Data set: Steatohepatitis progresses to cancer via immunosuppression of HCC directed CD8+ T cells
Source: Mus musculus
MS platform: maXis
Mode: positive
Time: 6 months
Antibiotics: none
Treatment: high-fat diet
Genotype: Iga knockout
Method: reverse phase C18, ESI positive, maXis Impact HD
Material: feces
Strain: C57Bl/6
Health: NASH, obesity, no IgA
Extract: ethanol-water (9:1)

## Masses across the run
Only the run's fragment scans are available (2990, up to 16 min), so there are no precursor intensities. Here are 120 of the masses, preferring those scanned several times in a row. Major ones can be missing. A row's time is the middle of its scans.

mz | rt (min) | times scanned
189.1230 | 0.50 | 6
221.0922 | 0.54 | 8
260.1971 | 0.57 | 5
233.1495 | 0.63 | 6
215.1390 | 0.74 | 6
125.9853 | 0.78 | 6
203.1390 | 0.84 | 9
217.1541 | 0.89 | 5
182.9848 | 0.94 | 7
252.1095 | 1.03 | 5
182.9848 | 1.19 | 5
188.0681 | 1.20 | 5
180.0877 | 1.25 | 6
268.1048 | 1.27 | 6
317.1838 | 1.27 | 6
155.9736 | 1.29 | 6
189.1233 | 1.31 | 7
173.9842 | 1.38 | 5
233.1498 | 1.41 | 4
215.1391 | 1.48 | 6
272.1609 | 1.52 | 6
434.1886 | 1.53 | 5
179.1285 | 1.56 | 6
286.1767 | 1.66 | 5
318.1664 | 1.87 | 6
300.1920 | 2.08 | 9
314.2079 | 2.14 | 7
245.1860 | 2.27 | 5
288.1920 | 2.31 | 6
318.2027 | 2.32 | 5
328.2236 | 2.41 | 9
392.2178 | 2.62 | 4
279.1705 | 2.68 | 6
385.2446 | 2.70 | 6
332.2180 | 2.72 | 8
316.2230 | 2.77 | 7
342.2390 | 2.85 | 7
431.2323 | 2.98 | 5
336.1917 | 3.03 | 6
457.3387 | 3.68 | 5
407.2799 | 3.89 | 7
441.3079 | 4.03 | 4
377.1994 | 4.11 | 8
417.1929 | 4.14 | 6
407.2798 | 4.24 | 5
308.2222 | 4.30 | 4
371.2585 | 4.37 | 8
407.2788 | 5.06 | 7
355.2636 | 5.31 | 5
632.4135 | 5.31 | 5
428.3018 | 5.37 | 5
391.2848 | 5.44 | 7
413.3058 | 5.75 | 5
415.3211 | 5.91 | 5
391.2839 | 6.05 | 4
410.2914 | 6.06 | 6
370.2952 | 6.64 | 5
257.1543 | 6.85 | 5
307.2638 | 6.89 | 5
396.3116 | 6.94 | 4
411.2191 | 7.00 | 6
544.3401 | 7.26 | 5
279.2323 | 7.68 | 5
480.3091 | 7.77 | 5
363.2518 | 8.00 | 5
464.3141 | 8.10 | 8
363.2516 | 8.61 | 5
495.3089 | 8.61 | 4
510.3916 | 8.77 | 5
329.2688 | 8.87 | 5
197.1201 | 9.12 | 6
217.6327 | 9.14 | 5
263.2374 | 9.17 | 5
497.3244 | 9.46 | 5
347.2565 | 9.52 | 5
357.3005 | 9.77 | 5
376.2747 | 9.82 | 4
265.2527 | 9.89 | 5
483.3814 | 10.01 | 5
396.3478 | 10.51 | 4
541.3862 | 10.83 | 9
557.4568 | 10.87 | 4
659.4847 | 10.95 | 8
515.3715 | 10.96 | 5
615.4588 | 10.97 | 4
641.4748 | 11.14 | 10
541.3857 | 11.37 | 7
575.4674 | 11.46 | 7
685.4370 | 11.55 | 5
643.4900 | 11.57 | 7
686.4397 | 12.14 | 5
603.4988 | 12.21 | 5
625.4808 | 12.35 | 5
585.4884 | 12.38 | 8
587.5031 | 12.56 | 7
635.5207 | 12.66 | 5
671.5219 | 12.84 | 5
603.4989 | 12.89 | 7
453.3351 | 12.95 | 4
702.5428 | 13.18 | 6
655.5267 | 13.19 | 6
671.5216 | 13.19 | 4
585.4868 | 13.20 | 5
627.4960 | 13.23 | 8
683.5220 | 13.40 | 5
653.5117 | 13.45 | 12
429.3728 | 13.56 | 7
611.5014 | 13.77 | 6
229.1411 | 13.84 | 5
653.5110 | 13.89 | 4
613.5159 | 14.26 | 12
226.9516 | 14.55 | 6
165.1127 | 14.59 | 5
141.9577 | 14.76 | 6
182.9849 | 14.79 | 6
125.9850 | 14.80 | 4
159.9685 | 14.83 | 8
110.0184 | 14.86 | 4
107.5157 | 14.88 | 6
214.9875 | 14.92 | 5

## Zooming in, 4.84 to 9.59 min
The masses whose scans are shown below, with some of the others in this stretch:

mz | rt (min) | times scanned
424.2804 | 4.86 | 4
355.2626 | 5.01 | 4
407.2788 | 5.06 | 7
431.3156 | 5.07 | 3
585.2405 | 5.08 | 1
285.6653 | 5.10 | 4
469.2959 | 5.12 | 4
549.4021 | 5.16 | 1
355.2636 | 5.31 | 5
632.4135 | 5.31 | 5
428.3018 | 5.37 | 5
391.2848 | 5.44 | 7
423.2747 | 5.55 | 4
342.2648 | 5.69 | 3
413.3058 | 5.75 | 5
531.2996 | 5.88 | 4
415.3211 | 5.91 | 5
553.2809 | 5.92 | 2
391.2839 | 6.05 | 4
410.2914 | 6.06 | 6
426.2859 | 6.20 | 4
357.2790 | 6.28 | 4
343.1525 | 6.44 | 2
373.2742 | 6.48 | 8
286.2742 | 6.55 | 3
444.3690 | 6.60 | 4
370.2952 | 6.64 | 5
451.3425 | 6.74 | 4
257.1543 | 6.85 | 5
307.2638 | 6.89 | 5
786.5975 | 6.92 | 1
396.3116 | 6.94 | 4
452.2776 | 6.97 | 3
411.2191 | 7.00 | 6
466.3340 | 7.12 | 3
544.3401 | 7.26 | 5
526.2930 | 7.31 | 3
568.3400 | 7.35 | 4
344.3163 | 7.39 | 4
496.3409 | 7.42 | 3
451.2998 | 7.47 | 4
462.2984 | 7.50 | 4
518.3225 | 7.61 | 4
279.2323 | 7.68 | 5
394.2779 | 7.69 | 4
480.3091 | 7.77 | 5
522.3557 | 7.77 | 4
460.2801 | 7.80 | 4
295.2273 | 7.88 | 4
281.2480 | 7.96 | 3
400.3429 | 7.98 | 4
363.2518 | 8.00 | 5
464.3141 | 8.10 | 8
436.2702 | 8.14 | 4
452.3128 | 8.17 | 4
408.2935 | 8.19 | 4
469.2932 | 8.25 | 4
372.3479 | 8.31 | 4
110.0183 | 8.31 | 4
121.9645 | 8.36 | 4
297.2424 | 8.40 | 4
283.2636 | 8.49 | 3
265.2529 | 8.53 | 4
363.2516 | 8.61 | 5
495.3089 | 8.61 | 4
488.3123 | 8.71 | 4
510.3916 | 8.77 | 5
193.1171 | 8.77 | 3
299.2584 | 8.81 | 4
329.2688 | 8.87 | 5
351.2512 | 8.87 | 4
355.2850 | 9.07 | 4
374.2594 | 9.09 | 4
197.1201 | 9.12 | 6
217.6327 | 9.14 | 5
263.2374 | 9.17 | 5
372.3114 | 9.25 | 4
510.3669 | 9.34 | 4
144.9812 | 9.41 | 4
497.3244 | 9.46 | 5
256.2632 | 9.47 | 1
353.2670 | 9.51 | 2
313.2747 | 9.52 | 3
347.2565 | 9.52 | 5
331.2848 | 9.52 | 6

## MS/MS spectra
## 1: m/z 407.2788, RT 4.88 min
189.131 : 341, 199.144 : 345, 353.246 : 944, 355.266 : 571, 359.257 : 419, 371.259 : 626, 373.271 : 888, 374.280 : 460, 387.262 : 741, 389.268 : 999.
Ion formula C24H39O5+; adduct and structure open.

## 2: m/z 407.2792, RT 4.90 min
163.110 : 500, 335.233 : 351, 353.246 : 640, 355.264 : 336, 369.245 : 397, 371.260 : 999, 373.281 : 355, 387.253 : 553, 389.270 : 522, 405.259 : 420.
C24H39O5+; most likely C24H38O5 as [M+H]+. No structure assigned.

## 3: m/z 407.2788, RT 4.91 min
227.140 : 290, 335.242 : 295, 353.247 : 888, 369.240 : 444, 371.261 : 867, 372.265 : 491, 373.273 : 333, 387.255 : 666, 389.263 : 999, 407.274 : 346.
C24H39O5+; most likely C24H38O5 as [M+H]+. No structure assigned.

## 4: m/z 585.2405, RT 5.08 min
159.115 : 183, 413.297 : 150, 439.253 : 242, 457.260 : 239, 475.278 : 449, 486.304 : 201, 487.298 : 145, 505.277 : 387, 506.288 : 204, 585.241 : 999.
Unassigned.

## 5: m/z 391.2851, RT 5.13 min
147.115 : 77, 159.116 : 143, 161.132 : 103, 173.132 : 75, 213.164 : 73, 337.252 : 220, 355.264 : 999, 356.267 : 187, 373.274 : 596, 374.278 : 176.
Ion formula C24H39O4+; adduct and structure open.
Peaks:
159.116: C12H15+
161.132: C12H17+
173.132: C13H17+
213.164: C16H21+
337.252: C24H33O+ (loss of 3 H2O)
355.264: C24H35O2+ (loss of 2 H2O)
373.274: C24H37O3+ (loss of H2O)

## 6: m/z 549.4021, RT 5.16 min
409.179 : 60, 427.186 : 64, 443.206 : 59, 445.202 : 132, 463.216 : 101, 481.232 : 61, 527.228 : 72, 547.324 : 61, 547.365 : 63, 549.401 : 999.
Ion formula probably C30H53N4O5+. The call may need more than this one scan.

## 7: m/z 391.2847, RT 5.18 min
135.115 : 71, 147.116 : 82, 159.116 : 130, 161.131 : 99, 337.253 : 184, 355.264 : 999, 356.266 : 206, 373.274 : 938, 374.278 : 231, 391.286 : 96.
Ion formula C24H39O4+; adduct and structure open.
Peaks:
147.116: C11H15+
159.116: C12H15+
161.131: C12H17+
337.253: C24H33O+ (loss of 3 H2O)
355.264: C24H35O2+ (loss of 2 H2O)
373.274: C24H37O3+ (loss of H2O)
391.286: C24H39O4+ (precursor)

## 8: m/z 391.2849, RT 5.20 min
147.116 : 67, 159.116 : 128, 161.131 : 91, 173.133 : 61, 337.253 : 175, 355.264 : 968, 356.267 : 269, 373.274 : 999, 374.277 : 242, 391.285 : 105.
Ion formula C24H39O4+; adduct and structure open.
Peaks:
147.116: C11H15+
159.116: C12H15+
161.131: C12H17+
337.253: C24H33O+ (loss of 3 H2O)
355.264: C24H35O2+ (loss of 2 H2O)
373.274: C24H37O3+ (loss of H2O)
391.285: C24H39O4+ (precursor)

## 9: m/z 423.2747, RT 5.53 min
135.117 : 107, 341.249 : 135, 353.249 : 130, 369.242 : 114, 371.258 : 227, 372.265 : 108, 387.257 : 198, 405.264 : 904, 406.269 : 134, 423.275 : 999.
Ion formula C24H39O6+; adduct and structure open.
Peaks:
135.117: C10H15+
369.242: C24H33O3+ (loss of 3 H2O)
405.264: C24H37O5+ (loss of H2O)
423.275: C24H39O6+ (precursor)

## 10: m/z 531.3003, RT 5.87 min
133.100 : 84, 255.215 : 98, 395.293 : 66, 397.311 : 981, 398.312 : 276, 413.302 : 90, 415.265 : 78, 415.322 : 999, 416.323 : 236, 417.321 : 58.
Ion formula C27H47O8S+; adduct and structure open.
Peaks:
133.100: C10H13+
397.311: C24H45O2S+
415.265: C26H39O2S+
415.322: C24H47O3S+
417.321: C23H45O6+
Candidates, with the chance of each:
5beta-scymnol sulfate, CC(CCC(O)C(CO)COS(=O)(=O)O)C1CCC2C3C(O)CC4CC(O)CCC4(C)C3CC(O)C12C as [M+H-H2O]+, p=19%
CC(CCCC(C)C1CCC2C3C(O)CC4CC(OS(=O)(=O)O)CCC4(C)C3CC(O)C12C)C(=O)O as [M+H]+ (in silico), p=3%
not listed, p=78%

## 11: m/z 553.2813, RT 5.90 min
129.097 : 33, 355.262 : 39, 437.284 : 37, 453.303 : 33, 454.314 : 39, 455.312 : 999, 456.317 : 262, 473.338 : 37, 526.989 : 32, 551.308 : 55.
Ion formula C27H46NaO8S+; adduct and structure open.
Peaks:
455.312: C27H44NaO4+ (loss of H2O4S)

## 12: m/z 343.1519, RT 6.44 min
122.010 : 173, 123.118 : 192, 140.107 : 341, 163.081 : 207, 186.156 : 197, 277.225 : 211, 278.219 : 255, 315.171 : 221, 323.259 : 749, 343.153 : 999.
By mass alone: 140.107 C8H14NO+.

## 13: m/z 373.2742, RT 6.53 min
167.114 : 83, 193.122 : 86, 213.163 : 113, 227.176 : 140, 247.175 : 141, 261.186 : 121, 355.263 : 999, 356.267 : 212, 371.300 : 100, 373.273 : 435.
Ion formula C24H37O3+; adduct and structure open.
Peaks:
193.122: C12H17O2+
213.163: C16H21+
355.263: C24H35O2+ (loss of H2O)
373.273: C24H37O3+ (precursor)

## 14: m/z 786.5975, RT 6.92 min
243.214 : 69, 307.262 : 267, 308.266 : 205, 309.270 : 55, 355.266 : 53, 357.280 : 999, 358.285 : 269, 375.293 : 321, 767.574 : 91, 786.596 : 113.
Ion formula C48H81O8+; adduct and structure open. The selected precursor is its M+1 isotope peak.

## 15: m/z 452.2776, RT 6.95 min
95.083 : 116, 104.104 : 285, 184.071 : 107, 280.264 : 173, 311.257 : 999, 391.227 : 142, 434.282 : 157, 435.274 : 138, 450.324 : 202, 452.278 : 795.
Ion formula C21H43NO7P+; adduct and structure open.
Peaks:
311.257: C19H35O3+
452.278: C21H43NO7P+ (precursor)

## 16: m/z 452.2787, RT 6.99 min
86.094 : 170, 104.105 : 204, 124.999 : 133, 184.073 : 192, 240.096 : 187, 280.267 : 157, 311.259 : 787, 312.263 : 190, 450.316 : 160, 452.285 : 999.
The ion is best explained as C21H43NO7P+.
Peaks:
124.999: C2H6O4P+
184.073: C5H15NO4P+

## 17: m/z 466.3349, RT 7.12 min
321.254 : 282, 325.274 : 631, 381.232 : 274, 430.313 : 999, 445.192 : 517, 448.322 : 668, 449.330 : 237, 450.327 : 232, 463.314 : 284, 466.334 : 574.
Ion formula C27H48NO3S+; adduct and structure open.
Peaks:
325.274: C20H37O3+
381.232: C21H35NO3S+•
430.313: C27H44NOS+ (loss of 2 H2O)
448.322: C27H46NO2S+ (loss of H2O)
449.330: C27H47NO2S+•
466.334: C27H48NO3S+ (precursor)
Candidates for C27H47NO3S [M+H]+, with the chance of each:
CSCCNC(=O)CCC(C)C1CCC2C3CCC4CC(O)CCC4(C)C3CC(O)C12C, p=14%
CSCCNC(=O)CCC(C)C1CCC2C3C(O)CC4CC(O)CCC4(C)C3CCC12C, p=10%
not listed, p=76%

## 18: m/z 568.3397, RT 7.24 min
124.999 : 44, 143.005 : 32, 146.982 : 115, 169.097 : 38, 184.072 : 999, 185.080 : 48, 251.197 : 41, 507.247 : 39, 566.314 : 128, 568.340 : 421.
Ion formula C30H51NO7P+; adduct and structure open.
Peaks:
124.999: C2H6O4P+
184.072: C5H15NO4P+
185.080: C9H13O4+
568.340: C30H51NO7P+ (precursor)

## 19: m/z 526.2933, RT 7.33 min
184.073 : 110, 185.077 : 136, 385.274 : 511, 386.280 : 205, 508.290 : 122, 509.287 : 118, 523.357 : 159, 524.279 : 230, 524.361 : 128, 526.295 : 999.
Precursor ion composition C27H45NO7P+; no structure assigned.
Peaks:
184.073: C5H15NO4P+
385.274: C25H37O3+
509.287: C27H44NO6P+•
526.295: C27H45NO7P+ (precursor)

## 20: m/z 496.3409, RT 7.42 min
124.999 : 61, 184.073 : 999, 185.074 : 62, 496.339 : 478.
Ion formula C24H51NO7P+; adduct and structure open.
Peaks:
124.999: C2H6O4P+
184.073: C5H15NO4P+
496.339: C24H51NO7P+ (precursor)

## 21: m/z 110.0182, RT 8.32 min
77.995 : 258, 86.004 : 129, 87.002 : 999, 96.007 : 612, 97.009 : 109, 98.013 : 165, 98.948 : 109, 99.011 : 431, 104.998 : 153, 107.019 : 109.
Reads as inorganic or metal-containing ion.

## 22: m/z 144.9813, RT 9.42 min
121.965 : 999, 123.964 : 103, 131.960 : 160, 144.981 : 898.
Reads as inorganic or metal-containing ion.

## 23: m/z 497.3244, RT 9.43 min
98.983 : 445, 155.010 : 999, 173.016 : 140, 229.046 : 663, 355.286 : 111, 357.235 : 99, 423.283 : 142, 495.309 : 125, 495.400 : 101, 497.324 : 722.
A weak lead: LPG O-18:1, C24H49O8P, [M+H]+.
Peaks:
98.983: H4O4P+
155.010: C3H8O5P+
229.046: C6H14O7P+
497.324: C24H50O8P+ (precursor)

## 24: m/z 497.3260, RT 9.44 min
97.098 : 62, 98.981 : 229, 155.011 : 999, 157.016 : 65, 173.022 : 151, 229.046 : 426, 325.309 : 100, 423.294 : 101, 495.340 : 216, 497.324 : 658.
Probably LPG O-18:1, C24H49O8P, as [M+H]+.
Peaks:
155.011: C3H8O5P+
229.046: C6H14O7P+
325.309: C21H41O2+
497.324: C24H50O8P+ (precursor)

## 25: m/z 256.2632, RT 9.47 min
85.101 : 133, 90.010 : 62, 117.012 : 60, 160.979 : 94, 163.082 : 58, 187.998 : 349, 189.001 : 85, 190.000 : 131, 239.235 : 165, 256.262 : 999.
Ion formula probably C16H34NO+.

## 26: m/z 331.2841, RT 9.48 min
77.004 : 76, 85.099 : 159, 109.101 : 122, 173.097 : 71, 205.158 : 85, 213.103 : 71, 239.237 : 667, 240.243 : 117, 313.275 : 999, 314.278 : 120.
Ion formula C19H39O4+; adduct and structure open.

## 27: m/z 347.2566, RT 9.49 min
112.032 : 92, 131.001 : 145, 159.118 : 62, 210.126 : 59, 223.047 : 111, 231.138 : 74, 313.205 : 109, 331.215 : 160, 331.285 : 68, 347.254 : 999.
No annotation.

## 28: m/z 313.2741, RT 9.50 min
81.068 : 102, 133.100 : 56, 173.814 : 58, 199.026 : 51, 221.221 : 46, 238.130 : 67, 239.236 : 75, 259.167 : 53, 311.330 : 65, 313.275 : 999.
C19H37O3+; most likely C19H36O3 as [M+H]+. No structure assigned.

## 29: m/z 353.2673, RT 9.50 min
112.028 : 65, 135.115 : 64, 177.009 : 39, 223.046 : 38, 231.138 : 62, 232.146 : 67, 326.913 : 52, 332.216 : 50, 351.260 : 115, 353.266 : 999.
Ion formula C19H38NaO4+; adduct and structure open. This ion alone may not settle the call.

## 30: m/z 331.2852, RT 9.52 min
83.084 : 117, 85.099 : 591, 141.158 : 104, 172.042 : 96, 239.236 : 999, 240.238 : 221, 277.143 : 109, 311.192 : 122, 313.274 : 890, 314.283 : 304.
A weak lead: MG 16:0, C19H38O4, [M+H]+.
Peaks:
239.236: C16H31O+ (loss of C3H8O3)
313.274: C19H37O3+ (loss of H2O)

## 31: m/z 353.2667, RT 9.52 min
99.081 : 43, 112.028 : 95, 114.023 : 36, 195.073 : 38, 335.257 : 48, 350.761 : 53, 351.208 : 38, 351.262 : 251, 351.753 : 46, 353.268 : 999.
Appears at about the same time as scan 30, and together they fit one molecule, C19H38O4, as [M+H]+ there and [M+Na]+ here. Going by this scan only: By mass alone: 99.081 C6H11O+.

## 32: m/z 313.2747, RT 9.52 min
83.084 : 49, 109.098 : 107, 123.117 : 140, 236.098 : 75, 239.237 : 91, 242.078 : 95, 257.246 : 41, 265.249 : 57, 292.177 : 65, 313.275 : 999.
Ion formula probably C19H37O3+. This scan alone may not settle the call.

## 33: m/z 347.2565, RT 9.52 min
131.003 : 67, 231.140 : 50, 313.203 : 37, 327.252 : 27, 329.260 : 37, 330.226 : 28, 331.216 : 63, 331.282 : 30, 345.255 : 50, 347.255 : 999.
Ion formula probably C22H35O3+. This scan alone may not settle the call.

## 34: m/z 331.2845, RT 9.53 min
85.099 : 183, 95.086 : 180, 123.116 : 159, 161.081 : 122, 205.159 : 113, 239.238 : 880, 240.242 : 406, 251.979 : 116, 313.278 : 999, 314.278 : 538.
Ion formula C19H39O4+; adduct and structure open.

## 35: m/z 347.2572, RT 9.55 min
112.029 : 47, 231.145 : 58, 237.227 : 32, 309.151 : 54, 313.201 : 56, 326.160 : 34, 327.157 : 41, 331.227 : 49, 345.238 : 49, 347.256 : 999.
Ion formula probably C22H35O3+. This scan alone may not settle the call.

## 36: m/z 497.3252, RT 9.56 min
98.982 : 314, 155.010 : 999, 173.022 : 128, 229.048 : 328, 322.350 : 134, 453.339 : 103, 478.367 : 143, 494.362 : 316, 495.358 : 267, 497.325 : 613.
A weak lead: LPG O-18:1, C24H49O8P, [M+H]+.

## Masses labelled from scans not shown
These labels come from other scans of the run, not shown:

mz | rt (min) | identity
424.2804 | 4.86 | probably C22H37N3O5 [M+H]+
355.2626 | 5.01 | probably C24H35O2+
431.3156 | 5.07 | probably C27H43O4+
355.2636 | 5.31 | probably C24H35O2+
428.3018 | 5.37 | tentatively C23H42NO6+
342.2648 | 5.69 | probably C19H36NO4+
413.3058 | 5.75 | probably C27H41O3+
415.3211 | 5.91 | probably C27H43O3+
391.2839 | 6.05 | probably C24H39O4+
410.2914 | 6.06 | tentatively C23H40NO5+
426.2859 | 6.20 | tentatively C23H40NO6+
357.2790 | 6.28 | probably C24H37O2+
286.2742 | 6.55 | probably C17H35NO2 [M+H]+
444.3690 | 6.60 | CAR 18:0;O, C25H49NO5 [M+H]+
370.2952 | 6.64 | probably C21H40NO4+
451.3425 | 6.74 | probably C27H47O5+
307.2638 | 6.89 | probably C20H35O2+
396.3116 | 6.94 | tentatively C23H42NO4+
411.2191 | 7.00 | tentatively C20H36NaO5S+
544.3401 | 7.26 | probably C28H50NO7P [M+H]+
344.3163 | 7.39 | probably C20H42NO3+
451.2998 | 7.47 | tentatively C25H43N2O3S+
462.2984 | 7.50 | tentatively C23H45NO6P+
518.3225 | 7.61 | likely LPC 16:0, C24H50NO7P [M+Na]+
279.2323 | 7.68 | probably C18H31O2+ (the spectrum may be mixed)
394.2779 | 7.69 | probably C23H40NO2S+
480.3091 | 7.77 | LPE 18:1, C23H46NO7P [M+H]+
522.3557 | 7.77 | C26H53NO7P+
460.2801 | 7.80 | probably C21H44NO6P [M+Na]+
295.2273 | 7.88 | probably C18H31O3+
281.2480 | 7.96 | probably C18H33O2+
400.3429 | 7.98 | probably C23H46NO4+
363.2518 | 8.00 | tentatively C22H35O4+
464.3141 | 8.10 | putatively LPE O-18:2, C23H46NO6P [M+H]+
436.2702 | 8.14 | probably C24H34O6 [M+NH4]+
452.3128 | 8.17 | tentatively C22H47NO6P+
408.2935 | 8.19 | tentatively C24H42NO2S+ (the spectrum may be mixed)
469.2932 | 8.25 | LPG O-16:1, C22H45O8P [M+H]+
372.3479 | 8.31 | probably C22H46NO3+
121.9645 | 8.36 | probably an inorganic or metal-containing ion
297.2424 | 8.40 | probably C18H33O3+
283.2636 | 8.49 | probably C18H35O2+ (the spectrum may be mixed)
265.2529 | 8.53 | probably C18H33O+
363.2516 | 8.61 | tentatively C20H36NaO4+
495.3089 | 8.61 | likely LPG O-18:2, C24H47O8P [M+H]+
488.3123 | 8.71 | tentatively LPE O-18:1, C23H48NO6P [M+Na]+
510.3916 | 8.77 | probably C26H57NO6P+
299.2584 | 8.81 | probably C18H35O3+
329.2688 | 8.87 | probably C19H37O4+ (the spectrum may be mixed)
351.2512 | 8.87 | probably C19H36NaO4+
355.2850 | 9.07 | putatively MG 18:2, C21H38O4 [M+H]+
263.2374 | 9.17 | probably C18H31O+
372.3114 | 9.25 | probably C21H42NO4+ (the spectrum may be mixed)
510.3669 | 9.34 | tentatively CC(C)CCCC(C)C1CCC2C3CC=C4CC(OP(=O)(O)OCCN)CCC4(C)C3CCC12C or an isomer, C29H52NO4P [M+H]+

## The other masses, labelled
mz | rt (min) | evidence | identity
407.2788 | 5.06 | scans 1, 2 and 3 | probably C24H38O5 [M+H]+
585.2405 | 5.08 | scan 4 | unlabelled
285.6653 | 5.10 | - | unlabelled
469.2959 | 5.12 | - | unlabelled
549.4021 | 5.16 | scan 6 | tentatively C30H53N4O5+
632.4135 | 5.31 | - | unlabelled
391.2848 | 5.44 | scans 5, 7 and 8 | C24H39O4+
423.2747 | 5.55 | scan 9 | C24H39O6+
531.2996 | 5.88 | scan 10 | C27H47O8S+
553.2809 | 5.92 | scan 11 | C27H46NaO8S+
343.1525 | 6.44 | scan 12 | unlabelled
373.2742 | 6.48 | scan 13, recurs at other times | C24H37O3+ (perhaps background, or a peak's tail)
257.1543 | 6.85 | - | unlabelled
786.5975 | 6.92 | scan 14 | perhaps an isotope peak of C48H81O8+
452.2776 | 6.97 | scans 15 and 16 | C21H43NO7P+
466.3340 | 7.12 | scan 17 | C27H48NO3S+
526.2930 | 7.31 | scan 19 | C27H45NO7P+
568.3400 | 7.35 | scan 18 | C30H51NO7P+
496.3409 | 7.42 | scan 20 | C24H51NO7P+
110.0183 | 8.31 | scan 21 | probably an inorganic or metal-containing ion
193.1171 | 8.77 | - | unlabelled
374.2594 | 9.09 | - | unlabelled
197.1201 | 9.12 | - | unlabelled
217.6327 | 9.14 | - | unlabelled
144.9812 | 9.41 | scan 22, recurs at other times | probably an inorganic or metal-containing ion (perhaps background, or a peak's tail)
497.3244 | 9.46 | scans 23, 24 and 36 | likely LPG O-18:1, C24H49O8P [M+H]+
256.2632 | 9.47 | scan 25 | tentatively C16H34NO+
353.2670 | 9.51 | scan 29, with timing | probably [M+Na]+ of the molecule that gives 331.2848 (tentatively MG 16:0)
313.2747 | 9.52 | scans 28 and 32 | probably C19H36O3 [M+H]+
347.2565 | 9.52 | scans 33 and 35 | tentatively C22H35O3+
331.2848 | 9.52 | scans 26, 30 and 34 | tentatively MG 16:0, C19H38O4 [M+H]+

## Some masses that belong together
- At 9.52 min, 2 masses probably come from one molecule, tentatively MG 16:0 (C19H38O4): 331.2848 [M+H]+ and 353.2670 [M+Na]+.